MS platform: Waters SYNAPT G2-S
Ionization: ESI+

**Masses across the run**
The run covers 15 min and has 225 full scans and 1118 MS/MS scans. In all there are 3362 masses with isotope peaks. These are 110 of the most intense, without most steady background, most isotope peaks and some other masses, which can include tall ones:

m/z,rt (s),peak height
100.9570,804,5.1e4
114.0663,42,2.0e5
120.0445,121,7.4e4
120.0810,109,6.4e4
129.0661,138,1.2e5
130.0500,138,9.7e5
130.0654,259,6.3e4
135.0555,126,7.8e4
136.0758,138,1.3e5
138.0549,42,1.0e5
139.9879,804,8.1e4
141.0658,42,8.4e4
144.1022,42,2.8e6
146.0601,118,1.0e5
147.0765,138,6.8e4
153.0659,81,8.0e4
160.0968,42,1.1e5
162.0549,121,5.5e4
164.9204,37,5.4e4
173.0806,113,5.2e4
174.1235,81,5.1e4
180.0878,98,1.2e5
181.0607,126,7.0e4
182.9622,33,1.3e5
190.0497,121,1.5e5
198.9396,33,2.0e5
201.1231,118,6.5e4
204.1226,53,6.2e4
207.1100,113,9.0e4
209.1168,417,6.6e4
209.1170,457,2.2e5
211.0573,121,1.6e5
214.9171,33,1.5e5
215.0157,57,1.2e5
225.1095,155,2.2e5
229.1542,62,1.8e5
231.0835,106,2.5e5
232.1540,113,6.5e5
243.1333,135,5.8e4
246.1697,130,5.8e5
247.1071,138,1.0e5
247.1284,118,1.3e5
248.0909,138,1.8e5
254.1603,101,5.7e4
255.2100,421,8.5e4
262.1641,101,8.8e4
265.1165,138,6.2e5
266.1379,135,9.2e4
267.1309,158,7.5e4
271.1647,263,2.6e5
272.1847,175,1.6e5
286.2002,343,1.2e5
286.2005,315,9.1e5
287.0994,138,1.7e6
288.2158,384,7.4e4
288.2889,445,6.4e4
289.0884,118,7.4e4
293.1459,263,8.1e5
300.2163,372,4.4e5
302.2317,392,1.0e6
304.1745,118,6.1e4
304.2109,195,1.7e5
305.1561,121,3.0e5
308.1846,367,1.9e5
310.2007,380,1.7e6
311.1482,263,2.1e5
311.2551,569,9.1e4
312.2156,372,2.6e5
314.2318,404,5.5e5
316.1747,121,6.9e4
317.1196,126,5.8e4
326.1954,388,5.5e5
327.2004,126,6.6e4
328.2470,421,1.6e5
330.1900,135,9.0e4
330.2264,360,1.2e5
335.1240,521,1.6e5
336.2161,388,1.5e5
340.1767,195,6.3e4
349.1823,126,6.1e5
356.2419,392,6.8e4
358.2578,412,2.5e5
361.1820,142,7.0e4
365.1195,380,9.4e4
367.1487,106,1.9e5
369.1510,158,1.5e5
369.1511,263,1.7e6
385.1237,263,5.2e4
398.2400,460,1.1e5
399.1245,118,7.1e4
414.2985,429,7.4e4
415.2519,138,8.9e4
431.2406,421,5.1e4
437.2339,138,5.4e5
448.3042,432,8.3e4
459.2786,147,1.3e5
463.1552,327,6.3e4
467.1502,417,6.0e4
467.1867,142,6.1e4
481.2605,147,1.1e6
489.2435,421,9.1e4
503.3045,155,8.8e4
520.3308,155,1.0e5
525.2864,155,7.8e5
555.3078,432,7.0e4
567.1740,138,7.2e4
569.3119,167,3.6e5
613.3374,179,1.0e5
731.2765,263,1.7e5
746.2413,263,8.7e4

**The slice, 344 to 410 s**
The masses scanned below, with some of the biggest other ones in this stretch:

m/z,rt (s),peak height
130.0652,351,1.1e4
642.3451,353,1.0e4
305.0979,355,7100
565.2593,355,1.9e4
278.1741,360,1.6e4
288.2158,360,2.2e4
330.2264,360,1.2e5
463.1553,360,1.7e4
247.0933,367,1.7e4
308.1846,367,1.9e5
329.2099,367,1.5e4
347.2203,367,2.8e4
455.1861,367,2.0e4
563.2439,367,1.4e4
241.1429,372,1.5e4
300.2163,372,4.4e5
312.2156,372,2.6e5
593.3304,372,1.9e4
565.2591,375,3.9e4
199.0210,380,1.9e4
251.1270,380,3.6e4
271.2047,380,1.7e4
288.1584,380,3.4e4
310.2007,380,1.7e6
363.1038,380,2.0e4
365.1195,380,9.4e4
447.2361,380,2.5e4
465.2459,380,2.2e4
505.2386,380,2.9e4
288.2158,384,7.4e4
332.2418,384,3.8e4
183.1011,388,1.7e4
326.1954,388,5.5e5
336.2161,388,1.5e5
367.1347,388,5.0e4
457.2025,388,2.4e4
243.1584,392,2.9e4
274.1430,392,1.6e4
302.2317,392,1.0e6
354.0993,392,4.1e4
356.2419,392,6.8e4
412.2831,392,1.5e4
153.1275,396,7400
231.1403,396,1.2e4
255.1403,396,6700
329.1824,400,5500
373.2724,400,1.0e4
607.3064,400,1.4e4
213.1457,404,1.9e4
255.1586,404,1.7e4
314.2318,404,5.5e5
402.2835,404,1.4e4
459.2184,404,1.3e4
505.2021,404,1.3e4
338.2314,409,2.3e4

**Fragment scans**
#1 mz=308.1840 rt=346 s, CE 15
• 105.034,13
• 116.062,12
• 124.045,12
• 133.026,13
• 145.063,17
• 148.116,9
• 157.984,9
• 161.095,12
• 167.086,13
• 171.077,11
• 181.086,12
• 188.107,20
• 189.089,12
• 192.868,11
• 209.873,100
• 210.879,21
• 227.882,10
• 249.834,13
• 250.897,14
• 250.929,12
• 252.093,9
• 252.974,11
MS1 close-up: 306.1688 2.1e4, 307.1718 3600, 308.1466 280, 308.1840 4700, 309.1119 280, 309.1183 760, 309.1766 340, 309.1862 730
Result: Tentative composition C15H27NNaO4+. Another ion of the same compound would help confirm this. Much of the strong signal is not assigned to this ion.

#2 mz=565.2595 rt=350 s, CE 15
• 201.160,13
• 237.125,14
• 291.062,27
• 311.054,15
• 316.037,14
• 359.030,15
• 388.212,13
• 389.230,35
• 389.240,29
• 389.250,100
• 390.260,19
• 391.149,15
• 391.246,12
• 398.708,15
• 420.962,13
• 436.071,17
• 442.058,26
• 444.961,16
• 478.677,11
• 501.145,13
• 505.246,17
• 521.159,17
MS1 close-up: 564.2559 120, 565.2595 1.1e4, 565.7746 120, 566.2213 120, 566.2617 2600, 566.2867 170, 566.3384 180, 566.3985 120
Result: Ion formula C27H42NaO11+; adduct and structure open. This scan alone may not settle the call.

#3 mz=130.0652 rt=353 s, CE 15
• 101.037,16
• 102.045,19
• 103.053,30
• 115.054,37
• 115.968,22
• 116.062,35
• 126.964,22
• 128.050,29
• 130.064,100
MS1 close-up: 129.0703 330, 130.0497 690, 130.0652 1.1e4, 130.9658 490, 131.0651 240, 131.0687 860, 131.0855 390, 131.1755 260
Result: Ion formula C9H8N+; adduct and structure open.

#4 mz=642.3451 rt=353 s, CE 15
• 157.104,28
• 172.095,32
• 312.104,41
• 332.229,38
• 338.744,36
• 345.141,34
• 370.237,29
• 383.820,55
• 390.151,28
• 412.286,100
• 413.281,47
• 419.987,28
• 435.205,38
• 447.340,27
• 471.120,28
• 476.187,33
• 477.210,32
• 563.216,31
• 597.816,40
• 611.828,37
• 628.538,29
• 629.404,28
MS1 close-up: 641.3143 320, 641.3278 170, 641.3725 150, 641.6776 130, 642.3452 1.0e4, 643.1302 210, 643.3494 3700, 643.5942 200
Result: Ion formula C32H52NO12+; adduct and structure open. This scan alone may not settle the call.

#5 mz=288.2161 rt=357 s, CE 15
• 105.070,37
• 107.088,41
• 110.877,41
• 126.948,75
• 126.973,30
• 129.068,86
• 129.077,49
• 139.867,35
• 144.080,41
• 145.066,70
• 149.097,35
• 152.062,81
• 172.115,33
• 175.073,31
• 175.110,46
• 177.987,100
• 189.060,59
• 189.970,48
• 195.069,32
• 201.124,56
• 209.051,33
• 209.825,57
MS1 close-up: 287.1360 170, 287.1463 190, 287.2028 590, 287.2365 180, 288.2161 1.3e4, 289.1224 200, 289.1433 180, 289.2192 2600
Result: Tentative composition C15H30NO4+. This scan alone may not settle the call. Much of the strong signal is not assigned to this ion.

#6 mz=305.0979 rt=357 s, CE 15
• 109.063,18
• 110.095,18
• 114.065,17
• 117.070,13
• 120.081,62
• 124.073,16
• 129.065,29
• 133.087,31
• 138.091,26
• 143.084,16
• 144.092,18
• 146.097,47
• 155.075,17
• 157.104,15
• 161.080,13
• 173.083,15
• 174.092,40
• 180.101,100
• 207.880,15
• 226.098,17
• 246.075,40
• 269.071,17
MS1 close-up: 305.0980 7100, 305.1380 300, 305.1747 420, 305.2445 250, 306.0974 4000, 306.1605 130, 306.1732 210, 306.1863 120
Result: Losses from the precursor: C6H8O6 to 129.065. Small ions: 146.097 C10H12N+, 120.081 C8H10N+, 117.070 C9H9+. Commonly read as 120.081 (phenylalanine immonium), though other structures fit. No formula scored well. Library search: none.

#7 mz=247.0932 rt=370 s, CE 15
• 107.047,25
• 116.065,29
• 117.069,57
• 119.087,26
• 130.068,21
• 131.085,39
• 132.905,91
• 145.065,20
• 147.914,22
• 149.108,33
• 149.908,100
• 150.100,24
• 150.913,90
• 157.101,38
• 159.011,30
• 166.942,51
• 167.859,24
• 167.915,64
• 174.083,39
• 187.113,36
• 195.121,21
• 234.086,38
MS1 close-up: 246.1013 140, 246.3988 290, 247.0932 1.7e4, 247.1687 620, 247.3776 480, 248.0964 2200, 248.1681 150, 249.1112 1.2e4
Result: Small ions: 119.087 C9H11+. No formula scored well. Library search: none.

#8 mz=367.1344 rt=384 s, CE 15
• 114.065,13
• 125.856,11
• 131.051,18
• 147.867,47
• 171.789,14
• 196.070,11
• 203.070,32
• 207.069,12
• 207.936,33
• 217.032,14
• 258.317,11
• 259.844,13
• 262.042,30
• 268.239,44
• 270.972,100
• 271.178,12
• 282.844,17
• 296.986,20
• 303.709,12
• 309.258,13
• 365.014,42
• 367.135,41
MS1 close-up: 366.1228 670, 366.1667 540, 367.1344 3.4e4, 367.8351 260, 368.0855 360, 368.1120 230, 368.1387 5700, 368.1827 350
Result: Small ions: 114.065 C4H8N3O+. No formula scored well. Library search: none.

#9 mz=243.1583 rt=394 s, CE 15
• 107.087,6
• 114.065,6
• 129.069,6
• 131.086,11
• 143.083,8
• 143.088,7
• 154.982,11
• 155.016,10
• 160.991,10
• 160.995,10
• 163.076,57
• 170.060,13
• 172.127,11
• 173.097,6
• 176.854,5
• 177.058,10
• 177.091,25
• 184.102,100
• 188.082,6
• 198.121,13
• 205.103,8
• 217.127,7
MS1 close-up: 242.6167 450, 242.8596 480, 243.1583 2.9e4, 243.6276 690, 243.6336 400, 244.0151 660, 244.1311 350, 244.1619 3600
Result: Small ions: 107.087 C8H11+. No formula scored well. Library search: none.

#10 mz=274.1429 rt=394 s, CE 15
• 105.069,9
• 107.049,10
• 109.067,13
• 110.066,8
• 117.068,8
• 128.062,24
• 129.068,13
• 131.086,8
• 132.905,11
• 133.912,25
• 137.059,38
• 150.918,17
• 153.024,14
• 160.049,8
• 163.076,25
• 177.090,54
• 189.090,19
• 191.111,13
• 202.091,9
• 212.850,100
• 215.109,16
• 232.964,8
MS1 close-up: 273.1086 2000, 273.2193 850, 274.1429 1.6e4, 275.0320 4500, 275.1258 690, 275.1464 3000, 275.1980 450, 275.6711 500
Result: Tentative composition C16H20NO3+. Much of the strong signal is not assigned to this ion.

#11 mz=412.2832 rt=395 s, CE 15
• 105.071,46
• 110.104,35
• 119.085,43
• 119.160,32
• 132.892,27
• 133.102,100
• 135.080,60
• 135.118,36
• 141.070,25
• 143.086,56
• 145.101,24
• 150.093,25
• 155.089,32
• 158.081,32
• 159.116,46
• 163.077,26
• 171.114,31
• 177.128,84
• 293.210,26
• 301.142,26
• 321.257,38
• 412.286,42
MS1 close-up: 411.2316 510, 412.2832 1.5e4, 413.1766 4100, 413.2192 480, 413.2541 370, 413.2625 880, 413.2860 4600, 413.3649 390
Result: Tentative composition C26H38NO3+. This scan alone may not settle the call.
Peak assignments:
  m/z 105.071 C8H9+
  m/z 119.085 C9H11+
  m/z 133.102 C10H13+
  m/z 135.080 C9H11O+
  m/z 135.118 C10H15+
  m/z 141.070 C11H9+
  m/z 143.086 C11H11+
  m/z 145.101 C11H13+
  m/z 158.081 C7H12NO3+
  m/z 159.116 C12H15+
  m/z 163.077 C10H11O2+
  m/z 177.128 C12H17O+
  m/z 293.210 C18H29O3+
  m/z 321.257 C24H33+ loss of C2H5NO3
  m/z 412.286 C26H38NO3+ precursor

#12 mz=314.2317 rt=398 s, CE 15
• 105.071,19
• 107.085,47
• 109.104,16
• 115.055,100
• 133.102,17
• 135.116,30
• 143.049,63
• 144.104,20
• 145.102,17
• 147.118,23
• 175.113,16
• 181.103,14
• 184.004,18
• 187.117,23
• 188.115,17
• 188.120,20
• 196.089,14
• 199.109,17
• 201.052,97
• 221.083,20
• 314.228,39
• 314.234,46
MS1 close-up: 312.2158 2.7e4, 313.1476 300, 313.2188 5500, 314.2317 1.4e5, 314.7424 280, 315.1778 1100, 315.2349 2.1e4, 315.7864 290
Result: Tentative composition C17H32NO4+. This scan alone may not settle the call. Much of the strong signal is not assigned to this ion.

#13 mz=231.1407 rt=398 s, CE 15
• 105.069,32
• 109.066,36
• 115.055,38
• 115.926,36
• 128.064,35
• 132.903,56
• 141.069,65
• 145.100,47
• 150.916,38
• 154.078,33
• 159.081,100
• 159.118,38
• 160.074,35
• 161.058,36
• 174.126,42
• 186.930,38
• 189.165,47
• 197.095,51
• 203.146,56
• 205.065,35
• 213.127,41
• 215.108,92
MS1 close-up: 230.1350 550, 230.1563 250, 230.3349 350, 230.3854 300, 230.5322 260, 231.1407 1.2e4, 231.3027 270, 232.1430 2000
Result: Losses from the precursor: CO to 203.146. No formula scored well. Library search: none.

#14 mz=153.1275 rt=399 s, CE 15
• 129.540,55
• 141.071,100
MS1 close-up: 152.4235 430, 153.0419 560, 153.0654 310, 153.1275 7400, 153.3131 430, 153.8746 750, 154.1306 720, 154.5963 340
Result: Tentative composition C10H17O+. This scan alone may not settle the call. Much of the strong signal is not assigned to this ion.

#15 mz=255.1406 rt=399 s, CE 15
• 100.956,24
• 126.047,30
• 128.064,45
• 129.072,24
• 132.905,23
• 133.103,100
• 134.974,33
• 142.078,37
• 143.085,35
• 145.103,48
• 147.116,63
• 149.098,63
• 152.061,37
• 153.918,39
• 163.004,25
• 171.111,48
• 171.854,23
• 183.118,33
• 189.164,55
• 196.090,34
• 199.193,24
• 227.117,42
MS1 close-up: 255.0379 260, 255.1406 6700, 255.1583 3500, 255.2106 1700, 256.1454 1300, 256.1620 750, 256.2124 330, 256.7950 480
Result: Tentative composition C14H21O4+. What was isolated is the M+2 isotope of that ion. The spectrum may be mixed.

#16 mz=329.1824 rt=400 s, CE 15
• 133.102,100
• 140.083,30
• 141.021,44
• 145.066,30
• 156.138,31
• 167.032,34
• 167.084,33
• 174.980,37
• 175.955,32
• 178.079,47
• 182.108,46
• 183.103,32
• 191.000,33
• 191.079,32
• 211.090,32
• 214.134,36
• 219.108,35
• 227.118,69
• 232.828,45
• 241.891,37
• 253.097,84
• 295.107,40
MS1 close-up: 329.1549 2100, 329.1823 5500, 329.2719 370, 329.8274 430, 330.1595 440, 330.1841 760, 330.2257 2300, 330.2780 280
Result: Tentative composition C14H25N4O5+. The call may need more than this one scan. Much of the strong signal is not assigned to this ion. The spectrum may be mixed.

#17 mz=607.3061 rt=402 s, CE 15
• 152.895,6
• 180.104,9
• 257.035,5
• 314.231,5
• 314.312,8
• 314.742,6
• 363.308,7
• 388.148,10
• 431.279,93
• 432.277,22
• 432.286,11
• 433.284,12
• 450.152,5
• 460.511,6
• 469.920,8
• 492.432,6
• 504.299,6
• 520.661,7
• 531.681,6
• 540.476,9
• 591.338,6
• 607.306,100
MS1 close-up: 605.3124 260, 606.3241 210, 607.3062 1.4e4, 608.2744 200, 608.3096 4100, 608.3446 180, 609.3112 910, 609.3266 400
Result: Ion C30H48NaO11+, likely [M+Na]+ of C30H48O11; structure open. This scan alone may not settle the call.
Possible structures for C30H48O11 [M+Na]+ (probability):
  choloyl-24-O-(beta-glucuronate), CC(CCC(=O)OC1OC(C(=O)O)C(O)C(O)C1O)C1CCC2C3C(O)CC4CC(O)CCC4(C)C3CC(O)C12C 0.06
  Cholic acid glucuronide, CC(CCC(=O)O)C1CCC2C3C(O)CC4CC(OC5OC(C(=O)O)C(O)C(O)C5O)CCC4(C)C3CC(O)C12C 0.04
  something else 0.90

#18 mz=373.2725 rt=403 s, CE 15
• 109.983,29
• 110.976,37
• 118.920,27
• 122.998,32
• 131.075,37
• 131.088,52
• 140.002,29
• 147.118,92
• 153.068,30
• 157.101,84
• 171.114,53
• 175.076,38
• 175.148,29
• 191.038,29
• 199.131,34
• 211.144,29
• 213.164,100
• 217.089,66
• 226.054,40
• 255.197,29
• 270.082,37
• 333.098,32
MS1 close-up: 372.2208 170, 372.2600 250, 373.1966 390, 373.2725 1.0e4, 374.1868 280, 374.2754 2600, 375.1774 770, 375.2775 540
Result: Tentative composition C24H37O3+. Much of the strong signal is not assigned to this ion.

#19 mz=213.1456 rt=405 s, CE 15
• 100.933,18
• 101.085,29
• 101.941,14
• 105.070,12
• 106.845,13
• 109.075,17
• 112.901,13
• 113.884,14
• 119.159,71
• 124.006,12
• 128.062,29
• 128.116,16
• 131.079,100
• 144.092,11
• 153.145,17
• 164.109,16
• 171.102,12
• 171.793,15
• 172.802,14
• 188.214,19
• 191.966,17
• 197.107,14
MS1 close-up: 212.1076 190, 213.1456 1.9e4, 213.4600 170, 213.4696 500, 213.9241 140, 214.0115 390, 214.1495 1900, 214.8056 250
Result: No formula scored well. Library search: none.

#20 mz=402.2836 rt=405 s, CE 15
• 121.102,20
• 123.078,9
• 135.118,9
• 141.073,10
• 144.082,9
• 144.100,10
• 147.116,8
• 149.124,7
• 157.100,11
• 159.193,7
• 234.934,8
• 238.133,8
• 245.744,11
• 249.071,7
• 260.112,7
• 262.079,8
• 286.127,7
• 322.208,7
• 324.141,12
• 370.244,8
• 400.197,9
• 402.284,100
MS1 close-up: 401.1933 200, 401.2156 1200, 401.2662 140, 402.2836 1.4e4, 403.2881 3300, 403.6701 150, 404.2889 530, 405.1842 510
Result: Small ions: 135.118 C10H15+, 121.102 C9H13+. No formula scored well. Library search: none.

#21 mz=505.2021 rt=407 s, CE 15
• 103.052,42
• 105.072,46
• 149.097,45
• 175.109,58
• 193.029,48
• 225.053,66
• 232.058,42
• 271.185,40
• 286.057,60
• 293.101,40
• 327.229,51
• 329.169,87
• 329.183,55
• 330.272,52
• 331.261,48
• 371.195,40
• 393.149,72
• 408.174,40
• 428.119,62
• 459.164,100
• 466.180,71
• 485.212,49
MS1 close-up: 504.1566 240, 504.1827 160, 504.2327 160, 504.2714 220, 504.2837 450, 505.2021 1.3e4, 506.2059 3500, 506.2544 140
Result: Ion formula C24H34NaO10+; adduct and structure open. This scan alone may not settle the call.

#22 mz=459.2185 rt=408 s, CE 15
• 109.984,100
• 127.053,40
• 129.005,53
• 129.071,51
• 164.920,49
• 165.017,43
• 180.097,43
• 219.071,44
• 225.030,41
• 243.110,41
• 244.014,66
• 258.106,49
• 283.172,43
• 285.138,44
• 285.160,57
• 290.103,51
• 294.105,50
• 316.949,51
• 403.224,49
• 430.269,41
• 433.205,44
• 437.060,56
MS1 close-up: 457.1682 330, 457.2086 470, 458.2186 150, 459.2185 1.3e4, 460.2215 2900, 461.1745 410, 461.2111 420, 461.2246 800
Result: Ion formula C20H36NaO10+; adduct and structure open. This scan alone may not settle the call.

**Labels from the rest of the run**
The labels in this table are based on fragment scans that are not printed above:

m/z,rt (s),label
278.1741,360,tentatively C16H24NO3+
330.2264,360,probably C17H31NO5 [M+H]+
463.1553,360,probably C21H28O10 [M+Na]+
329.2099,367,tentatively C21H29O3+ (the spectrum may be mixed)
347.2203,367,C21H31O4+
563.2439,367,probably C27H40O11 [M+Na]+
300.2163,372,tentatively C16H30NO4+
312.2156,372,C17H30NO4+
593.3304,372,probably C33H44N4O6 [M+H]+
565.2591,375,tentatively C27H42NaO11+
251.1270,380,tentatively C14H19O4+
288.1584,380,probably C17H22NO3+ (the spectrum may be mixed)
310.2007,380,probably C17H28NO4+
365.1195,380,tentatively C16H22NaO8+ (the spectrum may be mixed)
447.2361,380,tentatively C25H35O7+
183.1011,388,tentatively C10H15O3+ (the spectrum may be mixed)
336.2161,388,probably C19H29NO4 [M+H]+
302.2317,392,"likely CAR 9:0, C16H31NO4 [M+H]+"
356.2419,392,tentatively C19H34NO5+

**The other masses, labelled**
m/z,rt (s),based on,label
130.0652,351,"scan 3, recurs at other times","probably C9H8N+ (perhaps background, or a peak's tail)"
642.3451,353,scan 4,probably C32H52NO12+
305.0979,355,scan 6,no label
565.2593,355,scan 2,probably C27H42NaO11+
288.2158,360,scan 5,tentatively C15H30NO4+ (the spectrum may be mixed)
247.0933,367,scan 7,no label
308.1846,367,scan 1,tentatively C15H27NNaO4+ (the spectrum may be mixed)
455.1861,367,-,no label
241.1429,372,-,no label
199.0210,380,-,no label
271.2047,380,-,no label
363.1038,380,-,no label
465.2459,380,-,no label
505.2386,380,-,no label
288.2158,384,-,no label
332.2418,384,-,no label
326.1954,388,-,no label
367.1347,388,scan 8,no label
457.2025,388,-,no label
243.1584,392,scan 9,no label
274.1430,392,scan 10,tentatively C16H20NO3+ (the spectrum may be mixed)
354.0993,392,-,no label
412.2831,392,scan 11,tentatively C26H38NO3+
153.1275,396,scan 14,tentatively C10H17O+ (the spectrum may be mixed)
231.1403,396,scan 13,no label
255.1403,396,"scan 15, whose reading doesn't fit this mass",no label
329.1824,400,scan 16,tentatively C14H25N4O5+ (the spectrum may be mixed)
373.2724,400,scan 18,tentatively C24H37O3+ (the spectrum may be mixed)
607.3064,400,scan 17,probably C30H48O11 [M+Na]+
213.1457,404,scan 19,no label
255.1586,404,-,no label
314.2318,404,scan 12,tentatively C17H32NO4+ (the spectrum may be mixed)
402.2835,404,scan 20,no label
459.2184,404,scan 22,probably C20H36NaO10+
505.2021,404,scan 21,probably C24H34NaO10+
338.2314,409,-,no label